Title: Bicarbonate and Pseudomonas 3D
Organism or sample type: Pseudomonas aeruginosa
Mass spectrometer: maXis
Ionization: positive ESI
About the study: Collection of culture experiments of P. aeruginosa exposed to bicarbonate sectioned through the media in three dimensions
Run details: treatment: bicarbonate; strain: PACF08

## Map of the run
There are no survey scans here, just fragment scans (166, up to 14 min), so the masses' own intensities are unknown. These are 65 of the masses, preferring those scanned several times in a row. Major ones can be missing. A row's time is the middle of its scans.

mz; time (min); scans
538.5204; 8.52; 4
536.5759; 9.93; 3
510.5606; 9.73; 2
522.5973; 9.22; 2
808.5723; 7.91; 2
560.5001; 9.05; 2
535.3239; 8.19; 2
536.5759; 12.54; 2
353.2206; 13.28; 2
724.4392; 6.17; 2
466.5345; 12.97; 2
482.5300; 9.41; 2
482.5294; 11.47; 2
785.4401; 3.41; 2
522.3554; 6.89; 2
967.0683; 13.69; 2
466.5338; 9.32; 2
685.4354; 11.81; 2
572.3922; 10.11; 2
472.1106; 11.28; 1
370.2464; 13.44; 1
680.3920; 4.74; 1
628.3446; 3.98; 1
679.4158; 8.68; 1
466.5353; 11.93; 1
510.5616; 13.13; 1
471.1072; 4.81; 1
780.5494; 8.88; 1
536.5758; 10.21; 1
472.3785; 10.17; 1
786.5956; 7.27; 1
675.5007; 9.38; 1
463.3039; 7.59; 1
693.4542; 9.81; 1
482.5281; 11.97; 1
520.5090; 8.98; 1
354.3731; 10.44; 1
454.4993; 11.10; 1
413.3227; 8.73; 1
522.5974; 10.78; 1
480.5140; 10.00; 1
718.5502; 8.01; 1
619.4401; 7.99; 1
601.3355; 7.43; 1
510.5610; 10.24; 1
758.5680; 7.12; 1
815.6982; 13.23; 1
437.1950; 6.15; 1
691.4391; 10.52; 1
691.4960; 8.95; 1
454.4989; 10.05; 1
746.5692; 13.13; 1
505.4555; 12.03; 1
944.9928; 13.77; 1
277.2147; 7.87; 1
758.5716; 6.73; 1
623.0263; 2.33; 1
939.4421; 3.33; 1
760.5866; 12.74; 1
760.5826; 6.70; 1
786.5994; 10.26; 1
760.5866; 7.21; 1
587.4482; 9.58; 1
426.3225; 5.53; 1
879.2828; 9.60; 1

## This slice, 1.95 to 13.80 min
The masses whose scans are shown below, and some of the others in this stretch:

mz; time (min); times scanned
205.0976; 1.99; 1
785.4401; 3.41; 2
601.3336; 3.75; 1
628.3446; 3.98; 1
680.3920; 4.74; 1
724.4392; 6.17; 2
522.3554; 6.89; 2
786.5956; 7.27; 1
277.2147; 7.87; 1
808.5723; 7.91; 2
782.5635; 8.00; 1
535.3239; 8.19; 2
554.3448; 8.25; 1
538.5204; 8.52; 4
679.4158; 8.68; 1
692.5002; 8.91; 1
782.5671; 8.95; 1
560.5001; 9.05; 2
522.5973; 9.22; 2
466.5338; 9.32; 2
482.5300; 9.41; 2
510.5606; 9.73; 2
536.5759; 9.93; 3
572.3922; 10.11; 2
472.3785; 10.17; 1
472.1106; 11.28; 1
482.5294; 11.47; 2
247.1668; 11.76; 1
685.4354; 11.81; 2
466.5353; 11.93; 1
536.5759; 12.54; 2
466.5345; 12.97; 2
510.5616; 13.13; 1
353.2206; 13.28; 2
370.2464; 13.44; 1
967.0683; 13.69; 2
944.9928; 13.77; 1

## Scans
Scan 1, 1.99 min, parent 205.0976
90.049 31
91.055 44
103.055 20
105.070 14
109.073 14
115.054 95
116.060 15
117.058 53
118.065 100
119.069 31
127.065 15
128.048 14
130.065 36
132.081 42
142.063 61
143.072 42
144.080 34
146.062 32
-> [M+H]+ of C11H12N2O2; best candidate, uncertain: Tryptophan, NC(Cc1c[nH]c2ccccc12)C(=O)O.
Peaks:
- 91.055 C7H7+
- 103.055 C8H7+
- 105.070 C8H9+
- 115.054 C9H7+
- 117.058 C8H7N+•
- 118.065 C8H8N+
- 128.048 C9H6N+
- 130.065 C9H8N+
- 132.081 C9H10N+
- 143.072 C10H9N+•
- 144.080 C10H10N+
Possible structures for C11H12N2O2 [M+H]+ (probability):
- Tryptophan, NC(Cc1c[nH]c2ccccc12)C(=O)O 0.50
- something else 0.50

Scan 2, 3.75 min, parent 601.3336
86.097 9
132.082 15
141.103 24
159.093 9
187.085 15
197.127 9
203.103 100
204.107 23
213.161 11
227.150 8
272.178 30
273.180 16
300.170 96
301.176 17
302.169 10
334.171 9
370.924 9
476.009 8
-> Likely formula C30H44N6O7 ([M+H]+, ion C30H45N6O7+). Class: Polypeptides. This scan alone may not settle the call.
Peaks:
- 86.097 C5H12N+
- 132.082 C9H10N+
- 141.103 C7H13N2O+
- 159.093 C10H11N2+
- 197.127 C10H17N2O2+
- 213.161 C11H21N2O2+
- 227.150 C10H19N4O2+
- 272.178 C18H24O2+•
- 300.170 C17H22N3O2+
- 334.171 C12H24N5O6+
Possible structures for C30H44N6O7 [M+H]+ (probability):
- CC(C)CC(N)C(=O)NC(Cc1c[nH]c2ccccc12)C(=O)NC(C(=O)N1CCCC1C(=O)NC(CO)C(=O)O)C(C)C (in silico) 0.12
- CCC(C)C(N)C(=O)NC(Cc1c[nH]c2ccccc12)C(=O)NC(C(=O)N1CCCC1C(=O)NC(CO)C(=O)O)C(C)C (in silico) 0.04
- something else 0.84

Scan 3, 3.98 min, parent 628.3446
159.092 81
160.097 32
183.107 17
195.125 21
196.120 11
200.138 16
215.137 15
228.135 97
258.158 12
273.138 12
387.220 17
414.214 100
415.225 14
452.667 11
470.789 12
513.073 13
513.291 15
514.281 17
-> Best ion formula, uncertain: C31H46N7O7+.
Peaks:
- 159.092 C10H11N2+
- 195.125 C9H15N4O+
- 196.120 C8H14N5O+
- 200.138 C9H18N3O2+
- 387.220 C24H27N4O+
- 414.214 C21H28N5O4+

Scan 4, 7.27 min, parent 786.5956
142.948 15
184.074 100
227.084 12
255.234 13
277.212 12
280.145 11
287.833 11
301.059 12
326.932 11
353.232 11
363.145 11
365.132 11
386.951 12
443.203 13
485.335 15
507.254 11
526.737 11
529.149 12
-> Composition C44H85NO8P+; not identified further. This scan alone may not settle the call.

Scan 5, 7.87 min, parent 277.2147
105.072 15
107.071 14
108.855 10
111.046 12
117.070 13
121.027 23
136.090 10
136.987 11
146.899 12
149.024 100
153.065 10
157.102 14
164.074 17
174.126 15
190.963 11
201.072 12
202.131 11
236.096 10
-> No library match. No formula scored well. Low-mass fragments fit 117.070 C9H9+, 107.071 C4H11O3+.

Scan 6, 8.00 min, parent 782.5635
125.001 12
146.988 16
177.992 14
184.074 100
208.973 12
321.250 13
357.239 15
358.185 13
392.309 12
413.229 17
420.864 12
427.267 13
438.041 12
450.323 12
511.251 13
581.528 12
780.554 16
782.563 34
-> Likely the lipid PC 36:4 (C44H80NO8P, [M+H]+). This scan alone may not settle the call.
Peaks:
- 125.001 C2H6O4P+
- 208.973 C4H4NO7P+•
- 450.323 C26H44NO5+
- 581.528 C40H69O2+
- 782.563 C44H81NO8P+ (precursor)

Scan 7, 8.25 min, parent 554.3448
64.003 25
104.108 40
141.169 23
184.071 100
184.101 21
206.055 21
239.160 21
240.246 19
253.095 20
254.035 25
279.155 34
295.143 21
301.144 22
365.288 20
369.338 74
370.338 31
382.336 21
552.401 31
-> Best ion formula, uncertain: C26H53NO9P+. This scan alone may not settle the call.
Peaks:
- 253.095 C12H15NO5+•
- 295.143 C15H21NO5+•
- 301.144 C18H21O4+
- 365.288 C19H41O6+
- 369.338 C23H45O3+

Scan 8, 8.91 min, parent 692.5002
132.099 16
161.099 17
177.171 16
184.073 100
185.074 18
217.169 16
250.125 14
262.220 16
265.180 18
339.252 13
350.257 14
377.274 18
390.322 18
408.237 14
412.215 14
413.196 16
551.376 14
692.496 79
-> A weak lead: LPC 32:5, C40H72NO7P, [M+H-H2O]+.

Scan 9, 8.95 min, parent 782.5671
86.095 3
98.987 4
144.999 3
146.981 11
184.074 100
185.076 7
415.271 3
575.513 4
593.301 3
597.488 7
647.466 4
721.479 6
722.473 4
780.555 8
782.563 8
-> Best ion formula, uncertain: C44H81NO8P+. Class: Glycerophospholipids.
Peaks:
- 184.074 C5H15NO4P+
- 782.563 C44H81NO8P+ (precursor)

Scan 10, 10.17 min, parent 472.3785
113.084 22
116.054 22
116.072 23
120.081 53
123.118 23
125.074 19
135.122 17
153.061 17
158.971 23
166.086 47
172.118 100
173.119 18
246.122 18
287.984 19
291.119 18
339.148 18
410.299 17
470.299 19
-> Best ion formula, uncertain: C30H50NO3+. This scan alone may not settle the call. Some main peaks are unassigned, so the spectrum may be mixed.

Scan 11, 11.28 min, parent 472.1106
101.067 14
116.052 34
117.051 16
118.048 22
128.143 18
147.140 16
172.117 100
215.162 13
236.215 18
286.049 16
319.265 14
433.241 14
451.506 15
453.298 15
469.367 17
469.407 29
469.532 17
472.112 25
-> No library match. No formula scored well. Low-mass fragments fit 128.143 C8H18N+, 118.048 C4H8NO3+.

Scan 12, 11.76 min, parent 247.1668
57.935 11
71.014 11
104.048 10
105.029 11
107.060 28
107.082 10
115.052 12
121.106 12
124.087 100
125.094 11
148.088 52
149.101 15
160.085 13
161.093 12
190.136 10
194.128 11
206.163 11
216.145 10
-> Best ion formula, uncertain: C12H19N6+. This spectrum alone may not be enough to confirm it.
Peaks:
- 107.060 C6H7N2+
- 124.087 C6H10N3+
- 148.088 C8H10N3+
- 194.128 C8H14N6+•

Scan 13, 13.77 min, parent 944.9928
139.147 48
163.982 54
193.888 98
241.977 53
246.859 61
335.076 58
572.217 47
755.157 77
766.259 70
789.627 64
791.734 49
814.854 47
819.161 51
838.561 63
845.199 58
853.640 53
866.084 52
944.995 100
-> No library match. No formula scored well. Low-mass fragments fit 139.147 C10H19+.

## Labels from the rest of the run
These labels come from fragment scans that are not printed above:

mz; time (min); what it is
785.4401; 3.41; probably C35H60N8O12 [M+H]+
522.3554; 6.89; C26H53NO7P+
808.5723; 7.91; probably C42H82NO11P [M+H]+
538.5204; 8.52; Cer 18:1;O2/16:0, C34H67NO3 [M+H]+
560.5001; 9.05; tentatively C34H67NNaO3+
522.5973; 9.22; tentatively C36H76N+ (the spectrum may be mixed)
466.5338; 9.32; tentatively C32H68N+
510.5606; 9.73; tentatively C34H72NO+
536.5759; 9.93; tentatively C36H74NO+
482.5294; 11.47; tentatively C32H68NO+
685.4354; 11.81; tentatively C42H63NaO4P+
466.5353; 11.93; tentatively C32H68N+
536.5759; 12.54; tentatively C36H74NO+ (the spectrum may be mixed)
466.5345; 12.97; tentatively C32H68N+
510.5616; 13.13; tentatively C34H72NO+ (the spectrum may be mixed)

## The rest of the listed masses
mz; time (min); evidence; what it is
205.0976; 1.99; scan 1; tentatively Tryptophan, C11H12N2O2 [M+H]+
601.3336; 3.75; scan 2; probably C30H44N6O7 [M+H]+
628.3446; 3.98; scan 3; tentatively C31H46N7O7+
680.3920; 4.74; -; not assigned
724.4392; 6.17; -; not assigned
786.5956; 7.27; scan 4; probably C44H85NO8P+
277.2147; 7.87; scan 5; not assigned
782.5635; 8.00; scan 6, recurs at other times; likely PC 36:4, C44H80NO8P [M+H]+ (perhaps background, or a peak's tail)
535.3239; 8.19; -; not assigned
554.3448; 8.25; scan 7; tentatively C26H53NO9P+
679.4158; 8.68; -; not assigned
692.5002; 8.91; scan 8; tentatively LPC 32:5, C40H72NO7P [M+H-H2O]+
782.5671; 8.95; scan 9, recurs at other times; tentatively C44H81NO8P+ (perhaps background, or a peak's tail)
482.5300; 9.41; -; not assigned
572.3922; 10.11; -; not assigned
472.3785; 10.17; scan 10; tentatively C30H50NO3+ (the spectrum may be mixed)
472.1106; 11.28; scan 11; not assigned
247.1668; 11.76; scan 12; tentatively C12H19N6+
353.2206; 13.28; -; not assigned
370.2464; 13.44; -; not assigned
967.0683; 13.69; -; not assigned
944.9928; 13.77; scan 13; not assigned